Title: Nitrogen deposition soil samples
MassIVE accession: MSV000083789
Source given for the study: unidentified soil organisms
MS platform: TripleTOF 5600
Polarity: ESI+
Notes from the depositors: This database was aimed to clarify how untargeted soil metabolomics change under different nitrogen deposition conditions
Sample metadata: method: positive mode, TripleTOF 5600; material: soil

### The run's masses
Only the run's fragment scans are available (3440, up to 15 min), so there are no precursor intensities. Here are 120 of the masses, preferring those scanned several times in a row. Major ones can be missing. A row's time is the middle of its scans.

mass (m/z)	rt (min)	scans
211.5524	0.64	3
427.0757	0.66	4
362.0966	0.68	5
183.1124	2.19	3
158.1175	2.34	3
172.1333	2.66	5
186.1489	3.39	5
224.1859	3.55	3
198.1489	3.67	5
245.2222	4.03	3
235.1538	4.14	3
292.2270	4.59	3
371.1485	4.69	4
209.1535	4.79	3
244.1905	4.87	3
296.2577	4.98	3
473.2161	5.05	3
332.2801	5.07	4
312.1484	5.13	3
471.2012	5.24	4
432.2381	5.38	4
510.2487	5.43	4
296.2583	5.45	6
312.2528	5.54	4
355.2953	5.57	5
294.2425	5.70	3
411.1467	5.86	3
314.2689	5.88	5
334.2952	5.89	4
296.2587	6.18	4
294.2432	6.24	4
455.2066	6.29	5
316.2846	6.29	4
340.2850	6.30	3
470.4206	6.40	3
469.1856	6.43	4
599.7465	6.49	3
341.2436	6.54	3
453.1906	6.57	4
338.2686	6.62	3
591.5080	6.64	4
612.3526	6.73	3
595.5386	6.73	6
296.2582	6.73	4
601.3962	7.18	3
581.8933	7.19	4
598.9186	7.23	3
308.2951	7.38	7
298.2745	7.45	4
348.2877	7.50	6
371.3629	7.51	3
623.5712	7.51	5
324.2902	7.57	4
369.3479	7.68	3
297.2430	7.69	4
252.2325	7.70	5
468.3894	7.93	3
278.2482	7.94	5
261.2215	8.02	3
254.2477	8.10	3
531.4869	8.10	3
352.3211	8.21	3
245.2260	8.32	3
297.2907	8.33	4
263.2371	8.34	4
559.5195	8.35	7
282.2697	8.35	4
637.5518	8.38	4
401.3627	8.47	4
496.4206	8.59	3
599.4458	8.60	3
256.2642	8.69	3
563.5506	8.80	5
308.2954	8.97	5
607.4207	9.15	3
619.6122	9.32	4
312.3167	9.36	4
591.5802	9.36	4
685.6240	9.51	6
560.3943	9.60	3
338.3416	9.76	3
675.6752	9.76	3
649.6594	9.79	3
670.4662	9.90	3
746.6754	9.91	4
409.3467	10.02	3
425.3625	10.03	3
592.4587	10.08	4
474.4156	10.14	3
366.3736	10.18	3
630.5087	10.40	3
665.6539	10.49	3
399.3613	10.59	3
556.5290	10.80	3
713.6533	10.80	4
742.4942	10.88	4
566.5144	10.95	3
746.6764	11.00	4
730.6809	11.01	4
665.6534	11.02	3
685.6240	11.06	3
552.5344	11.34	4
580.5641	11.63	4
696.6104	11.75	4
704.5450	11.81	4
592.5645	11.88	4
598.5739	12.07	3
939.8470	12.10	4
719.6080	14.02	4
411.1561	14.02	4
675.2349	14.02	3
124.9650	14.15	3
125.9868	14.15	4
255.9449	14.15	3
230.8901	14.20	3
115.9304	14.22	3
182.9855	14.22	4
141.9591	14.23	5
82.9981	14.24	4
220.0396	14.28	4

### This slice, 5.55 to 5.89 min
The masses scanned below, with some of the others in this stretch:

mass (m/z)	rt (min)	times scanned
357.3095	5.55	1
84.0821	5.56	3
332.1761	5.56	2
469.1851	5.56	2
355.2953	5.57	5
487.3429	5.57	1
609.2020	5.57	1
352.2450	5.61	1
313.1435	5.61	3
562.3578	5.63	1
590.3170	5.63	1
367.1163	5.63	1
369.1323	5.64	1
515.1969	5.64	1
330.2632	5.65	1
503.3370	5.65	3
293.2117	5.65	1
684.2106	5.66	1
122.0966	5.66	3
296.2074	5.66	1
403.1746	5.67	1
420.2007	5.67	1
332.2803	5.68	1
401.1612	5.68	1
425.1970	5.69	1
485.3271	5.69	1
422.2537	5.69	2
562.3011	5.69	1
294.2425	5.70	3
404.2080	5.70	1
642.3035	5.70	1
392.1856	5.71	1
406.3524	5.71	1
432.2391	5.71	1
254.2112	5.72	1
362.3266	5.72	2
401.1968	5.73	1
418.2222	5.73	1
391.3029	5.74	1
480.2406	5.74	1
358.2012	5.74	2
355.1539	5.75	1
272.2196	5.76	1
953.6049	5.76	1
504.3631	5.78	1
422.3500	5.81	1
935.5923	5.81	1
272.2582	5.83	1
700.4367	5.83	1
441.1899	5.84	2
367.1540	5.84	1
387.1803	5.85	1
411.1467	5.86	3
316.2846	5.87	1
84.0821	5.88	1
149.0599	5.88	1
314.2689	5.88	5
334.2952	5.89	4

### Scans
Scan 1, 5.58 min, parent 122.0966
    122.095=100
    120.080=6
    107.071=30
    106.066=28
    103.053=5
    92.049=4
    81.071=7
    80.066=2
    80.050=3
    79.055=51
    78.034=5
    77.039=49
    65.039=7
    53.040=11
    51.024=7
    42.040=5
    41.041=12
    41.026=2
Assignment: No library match. No confident formula. Neutral losses: C2H7N to 77.039. Low-mass fragments fit 106.066 C7H8N+, 92.049 C6H6N+, 81.071 C6H9+, 80.050 C5H6N+, 79.055 C6H7+, 78.034 C5H4N+, 77.039 C6H5+, 65.039 C5H5+, 53.040 C4H5+, 51.024 C4H3+.

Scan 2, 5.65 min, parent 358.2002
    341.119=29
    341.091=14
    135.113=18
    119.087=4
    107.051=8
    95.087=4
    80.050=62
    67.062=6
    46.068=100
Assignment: Best ion formula, uncertain: C21H28NO4+. Much of the strong signal is not assigned to this ion.

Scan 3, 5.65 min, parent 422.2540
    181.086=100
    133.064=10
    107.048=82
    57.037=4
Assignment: Ion C23H36NO6+, likely [M+NH4]+ of C23H32O6; structure open. (p = 0.86).
Fragment ions: m/z 107.048 C7H7O+; m/z 133.064 C9H9O+; m/z 181.086 C10H13O3+

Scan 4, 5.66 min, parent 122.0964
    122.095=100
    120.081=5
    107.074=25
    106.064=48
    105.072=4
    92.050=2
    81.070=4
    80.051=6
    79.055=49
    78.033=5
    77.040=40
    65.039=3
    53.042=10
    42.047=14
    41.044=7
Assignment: Ion C8H12N+, likely [M+H]+ of C8H11N; structure open. (p = 0.95).
Fragment ions: m/z 65.039 C5H5+ (loss of C3H7N); m/z 77.040 C6H5+ (loss of C2H7N); m/z 78.033 C5H4N+ (loss of C3H8); m/z 79.055 C6H7+ (loss of C2H5N); m/z 80.051 C5H6N+ (loss of C3H6); m/z 81.070 C6H9+ (loss of C2H3N); m/z 92.050 C6H6N+ (loss of C2H6); m/z 106.064 C7H8N+ (loss of CH4); m/z 122.095 C8H12N+ precursor
Ranked candidates for C8H11N [M+H]+: 2,4,6-Trimethylpyridine, Cc1cc(C)nc(C)c1, p=0.29; 2,3,6-trimethylpyridine, Cc1ccc(C)c(C)n1, p=0.06; none of these, p=0.65

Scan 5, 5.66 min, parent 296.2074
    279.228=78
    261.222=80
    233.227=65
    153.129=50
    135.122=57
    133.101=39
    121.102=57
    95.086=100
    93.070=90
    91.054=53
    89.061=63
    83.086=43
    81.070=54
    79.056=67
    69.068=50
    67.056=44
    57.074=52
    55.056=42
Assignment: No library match. No confident formula. Low-mass fragments fit 153.129 C10H17O+, 121.102 C9H13+, 95.086 C7H11+, 93.070 C7H9+, 89.061 C4H9O2+, 83.086 C6H11+, 81.070 C6H9+.

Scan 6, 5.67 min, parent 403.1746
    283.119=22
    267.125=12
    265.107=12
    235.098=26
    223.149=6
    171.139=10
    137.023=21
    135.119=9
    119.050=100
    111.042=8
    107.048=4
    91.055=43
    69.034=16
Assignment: Ion C22H27O7+, likely [M+H]+ of C22H26O7; structure open. (p = 0.83). Class: Benzene and substituted derivatives.
Fragment ions: m/z 69.034 C4H5O+; m/z 91.055 C7H7+; m/z 119.050 C8H7O+; m/z 137.023 C7H5O3+; m/z 171.139 C10H19O2+; m/z 223.149 C17H19+; m/z 235.098 C13H15O4+; m/z 265.107 C14H17O5+; m/z 267.125 C14H19O5+; m/z 283.119 C14H19O6+

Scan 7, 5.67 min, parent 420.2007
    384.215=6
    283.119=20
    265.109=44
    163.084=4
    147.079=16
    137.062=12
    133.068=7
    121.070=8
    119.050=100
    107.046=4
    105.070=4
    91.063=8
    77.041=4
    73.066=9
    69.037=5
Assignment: Comes out with scan 6, and together they fit one molecule, C22H26O7, as [M+H]+ there and [M+NH4]+ here. That would make the ion C22H30NO7+.
Fragment ions: m/z 73.066 C4H9O+; m/z 105.070 C8H9+; m/z 119.050 C8H7O+; m/z 147.079 C10H11O+; m/z 265.109 C14H17O5+; m/z 283.119 C14H19O6+

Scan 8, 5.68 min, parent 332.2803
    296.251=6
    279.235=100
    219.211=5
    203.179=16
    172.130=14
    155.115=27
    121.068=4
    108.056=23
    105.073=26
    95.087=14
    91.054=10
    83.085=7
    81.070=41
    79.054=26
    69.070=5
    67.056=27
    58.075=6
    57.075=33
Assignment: Ion formula C18H38NO4+; adduct and structure open. A better scan would help confirm this.

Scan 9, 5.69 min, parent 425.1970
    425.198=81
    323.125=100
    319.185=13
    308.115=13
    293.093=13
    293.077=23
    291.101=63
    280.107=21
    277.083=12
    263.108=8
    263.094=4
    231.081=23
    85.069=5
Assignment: Ion formula C25H29O6+; adduct and structure open. (p = 0.97).
Fragment ions: m/z 231.081 C17H11O+; m/z 263.108 C18H15O2+; m/z 291.101 C19H15O3+; m/z 323.125 C20H19O4+; m/z 425.198 C25H29O6+ precursor

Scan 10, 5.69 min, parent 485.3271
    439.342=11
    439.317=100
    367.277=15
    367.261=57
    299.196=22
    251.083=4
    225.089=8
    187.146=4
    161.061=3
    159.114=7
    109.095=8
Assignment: Best ion formula, uncertain: C30H45O5+. This ion alone may not settle the call. (p = 0.79).
Fragment ions: m/z 225.089 C15H13O2+; m/z 367.261 C25H35O2+; m/z 439.317 C29H43O3+ (loss of CH2O2)

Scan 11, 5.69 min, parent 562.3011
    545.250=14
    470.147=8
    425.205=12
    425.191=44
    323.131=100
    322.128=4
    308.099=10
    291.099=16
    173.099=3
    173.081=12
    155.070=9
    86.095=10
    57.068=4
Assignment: Best ion formula, uncertain: C30H44NO9+. (p = 0.67).
Fragment ions: m/z 155.070 C8H11O3+; m/z 173.081 C8H13O4+; m/z 308.099 C11H18NO9+; m/z 322.128 C16H20NO6+; m/z 323.131 C13H23O9+
Ranked candidates for C30H40O9 [M+NH4]+: COc1cc(C2Oc3c(OC)cc(C(O)CCOC(=O)CC(C)C)cc3C2COC(=O)CC(C)C)ccc1O (in silico), p=0.13; none of these, p=0.87

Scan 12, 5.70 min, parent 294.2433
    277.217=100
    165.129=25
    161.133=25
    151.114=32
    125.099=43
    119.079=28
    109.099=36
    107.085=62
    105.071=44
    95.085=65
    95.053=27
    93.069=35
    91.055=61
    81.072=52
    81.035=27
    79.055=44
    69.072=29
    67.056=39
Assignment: Ion formula C18H32NO2+; adduct and structure open.

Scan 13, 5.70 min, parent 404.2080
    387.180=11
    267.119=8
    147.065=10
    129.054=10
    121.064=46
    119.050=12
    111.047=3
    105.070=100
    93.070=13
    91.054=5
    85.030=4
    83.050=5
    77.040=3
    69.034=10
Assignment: Ion formula C22H30NO6+; adduct and structure open. (p = 1.00).
Fragment ions: m/z 69.034 C4H5O+; m/z 83.050 C5H7O+; m/z 91.054 C7H7+; m/z 93.070 C7H9+; m/z 105.070 C8H9+; m/z 119.050 C8H7O+; m/z 121.064 C8H9O+; m/z 129.054 C6H9O3+; m/z 147.065 C6H11O4+; m/z 387.180 C22H27O6+ (loss of NH3)

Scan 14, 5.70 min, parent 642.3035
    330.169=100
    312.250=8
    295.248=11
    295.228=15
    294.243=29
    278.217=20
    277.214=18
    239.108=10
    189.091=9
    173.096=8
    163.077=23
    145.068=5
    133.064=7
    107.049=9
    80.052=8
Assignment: Best ion formula, uncertain: C38H44NO8+. (p = 0.64).
Fragment ions: m/z 107.049 C7H7O+; m/z 133.064 C9H9O+; m/z 173.096 C12H13O+; m/z 189.091 C12H13O2+; m/z 239.108 C16H15O2+; m/z 277.214 C18H29O2+; m/z 294.243 C18H32NO2+; m/z 295.228 C18H31O3+; m/z 330.169 C19H24NO4+

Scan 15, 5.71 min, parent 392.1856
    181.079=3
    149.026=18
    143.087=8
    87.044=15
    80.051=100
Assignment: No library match. Tentative formulas, best first: C24H26NO4+ 0.75; C16H30N3O6S+ 0.16. If C24H26NO4+: assigned product ions: 143.087 C11H11+, 87.044 C4H7O2+, 80.051 C5H6N+.

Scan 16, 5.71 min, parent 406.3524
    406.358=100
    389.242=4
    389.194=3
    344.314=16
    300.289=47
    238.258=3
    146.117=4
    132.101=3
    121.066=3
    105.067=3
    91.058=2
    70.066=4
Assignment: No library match. Tentative formulas, best first: C22H48NO5+ 0.64. If C22H48NO5+: assigned product ions: 344.314 C20H42NO3+, 300.289 C18H38NO2+, 121.066 C8H9O+.

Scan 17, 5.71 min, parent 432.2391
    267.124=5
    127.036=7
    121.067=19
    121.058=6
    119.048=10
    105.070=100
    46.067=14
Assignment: Ion C24H34NO6+, likely [M+NH4]+ of C24H30O6; structure open. (p = 0.95).
Fragment ions: m/z 105.070 C8H9+; m/z 119.048 C8H7O+; m/z 267.124 C14H19O5+

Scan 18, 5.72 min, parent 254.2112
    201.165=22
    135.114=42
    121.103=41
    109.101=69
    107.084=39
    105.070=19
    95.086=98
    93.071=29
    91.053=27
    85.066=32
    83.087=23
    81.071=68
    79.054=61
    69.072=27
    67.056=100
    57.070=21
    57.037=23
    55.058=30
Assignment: Ion formula C15H28NO2+; adduct and structure open. (p = 0.99).
Fragment ions: m/z 57.070 C4H9+; m/z 79.054 C6H7+; m/z 81.071 C6H9+; m/z 83.087 C6H11+; m/z 85.066 C5H9O+; m/z 91.053 C7H7+; m/z 93.071 C7H9+; m/z 95.086 C7H11+; m/z 105.070 C8H9+; m/z 109.101 C8H13+; m/z 121.103 C9H13+; m/z 201.165 C15H21+ (loss of 2 H2O + NH3)

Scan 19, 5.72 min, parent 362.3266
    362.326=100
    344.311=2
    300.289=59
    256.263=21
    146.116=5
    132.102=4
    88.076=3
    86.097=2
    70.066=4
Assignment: Tentatively CCCCCCCCCCCCN(CCOCCO)CCOCCO or a related isomer (C20H43NO4, [M+H]+). (p = 0.54). Class: Organonitrogen compounds.
Fragment ions: m/z 70.066 C4H8N+; m/z 88.076 C4H10NO+; m/z 132.102 C6H14NO2+; m/z 256.263 C16H34NO+; m/z 300.289 C18H38NO2+ (loss of C2H6O2); m/z 362.326 C20H44NO4+ precursor

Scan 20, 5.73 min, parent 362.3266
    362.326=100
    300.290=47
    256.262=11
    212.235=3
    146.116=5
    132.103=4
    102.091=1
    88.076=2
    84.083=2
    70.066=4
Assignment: Tentatively CCCCCCCCCCCCN(CCOCCO)CCOCCO or a related isomer (C20H43NO4, [M+H]+). (p = 0.55).
Fragment ions: m/z 70.066 C4H8N+; m/z 88.076 C4H10NO+; m/z 132.103 C6H14NO2+; m/z 146.116 C7H16NO2+; m/z 256.262 C16H34NO+; m/z 300.290 C18H38NO2+ (loss of C2H6O2); m/z 362.326 C20H44NO4+ precursor

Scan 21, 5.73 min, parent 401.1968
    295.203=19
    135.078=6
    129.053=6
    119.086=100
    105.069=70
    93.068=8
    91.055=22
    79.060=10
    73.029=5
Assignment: Tentatively CCc1ccc(C2OC3COC(c4ccc(C)cc4)OC3C(C(O)CO)O2)cc1 or a related isomer (C23H28O6, [M+H]+). (p = 0.50).
Fragment ions: m/z 73.029 C3H5O2+; m/z 91.055 C7H7+; m/z 105.069 C8H9+; m/z 119.086 C9H11+; m/z 129.053 C6H9O3+
Ranked candidates for C23H28O6 [M+H]+: CCc1ccc(C2OC3COC(c4ccc(C)cc4)OC3C(C(O)CO)O2)cc1, p=0.18; CCc1ccc(C2OCC3OC(c4ccc(C)cc4)OC(C(O)CO)C3O2)cc1, p=0.13; Cc1ccc(C2OCC3OC(c4ccc(C)c(C)c4)OC(C(O)CO)C3O2)cc1, p=0.10; Cc1ccc(C2OC3COC(c4ccc(C)c(C)c4)OC3C(C(O)CO)O2)cc1, p=0.06; none of these, p=0.53

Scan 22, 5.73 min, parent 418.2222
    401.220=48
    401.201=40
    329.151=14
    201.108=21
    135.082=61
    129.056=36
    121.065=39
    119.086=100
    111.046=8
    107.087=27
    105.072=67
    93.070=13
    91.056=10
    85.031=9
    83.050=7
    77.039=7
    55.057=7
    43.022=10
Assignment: Appears at about the same time as scan 21, and together they fit one molecule, C23H28O6, as [M+H]+ there and [M+NH4]+ here. That would make the ion C23H32NO6+.
Fragment ions: m/z 77.039 C6H5+; m/z 83.050 C5H7O+; m/z 91.056 C7H7+; m/z 93.070 C7H9+; m/z 107.087 C8H11+; m/z 119.086 C9H11+; m/z 121.065 C8H9O+; m/z 129.056 C6H9O3+; m/z 135.082 C9H11O+; m/z 329.151 C23H21O2+

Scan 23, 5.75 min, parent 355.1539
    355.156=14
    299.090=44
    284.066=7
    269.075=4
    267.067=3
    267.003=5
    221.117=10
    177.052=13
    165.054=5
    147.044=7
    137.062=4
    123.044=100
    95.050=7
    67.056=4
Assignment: Ion C21H23O5+, likely [M+H]+ of C21H22O5; structure open. (p = 0.90).
Fragment ions: m/z 95.050 C6H7O+; m/z 123.044 C7H7O2+; m/z 147.044 C9H7O2+; m/z 165.054 C9H9O3+; m/z 221.117 C13H17O3+; m/z 299.090 C17H15O5+ (loss of C4H8); m/z 355.156 C21H23O5+ precursor
Ranked candidates for C21H22O5 [M+H]+: Dehydroglyasperin C, COc1c2c(cc(O)c1CC=C(C)C)OCC(c1ccc(O)cc1O)=C2, p=0.09; Edudiol, COc1c(CC=C(C)C)c(O)cc2c1C1Oc3cc(O)ccc3C1CO2, p=0.08; COc1c2c(cc3c1C1Oc4cc(O)ccc4C1CO3)OC(C)(C)CC2 (in silico), p=0.04; none of these, p=0.79

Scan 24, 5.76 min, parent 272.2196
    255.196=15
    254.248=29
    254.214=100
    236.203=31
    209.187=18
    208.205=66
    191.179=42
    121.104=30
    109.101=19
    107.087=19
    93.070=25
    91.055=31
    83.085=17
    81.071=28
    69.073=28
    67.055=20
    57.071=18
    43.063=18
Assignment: Best ion formula, uncertain: C15H30NO3+. (p = 0.60).
Fragment ions: m/z 57.071 C4H9+; m/z 67.055 C5H7+; m/z 81.071 C6H9+; m/z 83.085 C6H11+; m/z 91.055 C7H7+; m/z 93.070 C7H9+; m/z 109.101 C8H13+; m/z 191.179 C14H23+; m/z 208.205 C14H26N+ (loss of CH2O2 + H2O); m/z 236.203 C15H26NO+ (loss of 2 H2O); m/z 255.196 C15H27O3+ (loss of NH3)

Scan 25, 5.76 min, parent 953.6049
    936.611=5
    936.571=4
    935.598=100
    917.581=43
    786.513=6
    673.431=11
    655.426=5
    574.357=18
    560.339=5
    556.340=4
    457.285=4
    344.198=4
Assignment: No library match. No confident formula. Neutral losses: H2O to 935.598, 2 H2O to 917.581.

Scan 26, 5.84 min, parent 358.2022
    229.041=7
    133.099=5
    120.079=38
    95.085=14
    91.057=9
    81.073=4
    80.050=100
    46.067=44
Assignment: Best ion formula, uncertain: C21H28NO4+. (p = 0.52).
Fragment ions: m/z 80.050 C5H6N+; m/z 95.085 C7H11+
Ranked candidates for C21H27NO4 [M+H]+: CCCC(CC(=O)CC(=O)CCc1ccc(O)c(OC)c1)c1cc[nH]c1, p=0.11; none of these, p=0.89

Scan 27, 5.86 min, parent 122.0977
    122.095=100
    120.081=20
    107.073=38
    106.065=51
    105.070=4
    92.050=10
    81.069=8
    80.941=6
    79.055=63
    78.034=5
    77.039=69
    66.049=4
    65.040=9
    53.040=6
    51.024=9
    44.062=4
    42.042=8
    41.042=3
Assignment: Ion C8H12N+, likely [M+H]+ of C8H11N; structure open. (p = 0.98).
Fragment ions: m/z 51.024 C4H3+ (loss of C4H9N); m/z 53.040 C4H5+ (loss of C4H7N); m/z 77.039 C6H5+ (loss of C2H7N); m/z 78.034 C5H4N+ (loss of C3H8); m/z 79.055 C6H7+ (loss of C2H5N); m/z 81.069 C6H9+ (loss of C2H3N); m/z 92.050 C6H6N+ (loss of C2H6); m/z 105.070 C8H9+ (loss of NH3); m/z 106.065 C7H8N+ (loss of CH4); m/z 122.095 C8H12N+ precursor
Ranked candidates for C8H11N [M+H]+: 2,4,6-Trimethylpyridine, Cc1cc(C)nc(C)c1, p=0.15; 2,3,6-trimethylpyridine, Cc1ccc(C)c(C)n1, p=0.06; 2,3,5-Trimethylpyridine, Cc1cnc(C)c(C)c1, p=0.04; none of these, p=0.75

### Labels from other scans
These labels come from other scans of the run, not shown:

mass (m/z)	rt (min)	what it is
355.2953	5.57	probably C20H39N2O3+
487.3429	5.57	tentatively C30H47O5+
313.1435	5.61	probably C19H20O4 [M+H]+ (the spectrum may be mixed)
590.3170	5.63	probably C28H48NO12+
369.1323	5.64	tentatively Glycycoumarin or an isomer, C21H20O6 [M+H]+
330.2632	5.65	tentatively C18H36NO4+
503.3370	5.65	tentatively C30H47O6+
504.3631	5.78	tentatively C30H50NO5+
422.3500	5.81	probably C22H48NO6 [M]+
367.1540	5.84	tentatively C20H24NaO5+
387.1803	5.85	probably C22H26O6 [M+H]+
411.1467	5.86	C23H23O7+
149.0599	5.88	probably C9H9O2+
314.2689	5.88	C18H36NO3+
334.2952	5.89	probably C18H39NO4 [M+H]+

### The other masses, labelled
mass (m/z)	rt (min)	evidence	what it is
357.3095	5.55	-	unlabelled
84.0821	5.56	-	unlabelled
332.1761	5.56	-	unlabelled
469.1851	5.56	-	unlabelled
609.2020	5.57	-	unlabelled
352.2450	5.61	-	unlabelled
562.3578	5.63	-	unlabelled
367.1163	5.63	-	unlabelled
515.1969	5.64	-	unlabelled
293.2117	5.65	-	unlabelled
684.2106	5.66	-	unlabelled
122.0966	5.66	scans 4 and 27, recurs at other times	probably C8H11N [M+H]+ (perhaps background, or a peak's tail)
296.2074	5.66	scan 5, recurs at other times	unlabelled (perhaps background, or a peak's tail)
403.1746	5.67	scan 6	probably C22H26O7 [M+H]+
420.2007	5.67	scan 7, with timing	probably [M+NH4]+ of the molecule that gives 403.1746 (C22H26O7)
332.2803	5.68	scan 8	probably C18H38NO4+
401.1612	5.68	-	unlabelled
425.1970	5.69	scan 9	C25H29O6+
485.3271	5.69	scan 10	tentatively C30H45O5+
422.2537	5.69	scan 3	probably C23H32O6 [M+NH4]+
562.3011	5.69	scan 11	tentatively C30H44NO9+
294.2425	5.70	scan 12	probably C18H32NO2+
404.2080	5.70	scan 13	C22H30NO6+
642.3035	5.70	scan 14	tentatively C38H44NO8+
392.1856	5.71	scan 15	unlabelled
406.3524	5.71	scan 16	unlabelled
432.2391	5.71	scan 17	probably C24H30O6 [M+NH4]+
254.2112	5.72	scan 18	C15H28NO2+
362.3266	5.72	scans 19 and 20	tentatively CCCCCCCCCCCCN(CCOCCO)CCOCCO or an isomer, C20H43NO4 [M+H]+, usually a lab contaminant
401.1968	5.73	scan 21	tentatively CCc1ccc(C2OC3COC(c4ccc(C)cc4)OC3C(C(O)CO)O2)cc1 or an isomer, C23H28O6 [M+H]+
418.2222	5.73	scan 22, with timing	probably [M+NH4]+ of the molecule that gives 401.1968 (C23H28O6)
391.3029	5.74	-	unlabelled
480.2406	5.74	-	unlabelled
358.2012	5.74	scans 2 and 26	tentatively C21H28NO4+ (the spectrum may be mixed)
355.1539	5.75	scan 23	probably C21H22O5 [M+H]+
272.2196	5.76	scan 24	tentatively C15H30NO3+
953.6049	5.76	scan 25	unlabelled
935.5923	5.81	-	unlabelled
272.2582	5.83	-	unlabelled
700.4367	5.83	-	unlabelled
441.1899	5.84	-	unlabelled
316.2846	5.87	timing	probably [M+H-H2O]+ of the molecule that gives 334.2952 (C18H39NO4)
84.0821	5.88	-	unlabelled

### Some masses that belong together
- At 5.67 min, 2 masses probably come from one molecule, C22H26O7: 403.1746 [M+H]+ and 420.2007 [M+NH4]+.
- At 5.73 min, 2 masses probably come from one molecule, tentatively CCc1ccc(C2OC3COC(c4ccc(C)cc4)OC3C(C(O)CO)O2)cc1 or an isomer (C23H28O6): 401.1968 [M+H]+ and 418.2222 [M+NH4]+.
- At 5.89 min, 2 masses probably come from one molecule, C18H39NO4: 334.2952 [M+H]+ and 316.2846 [M+H-H2O]+.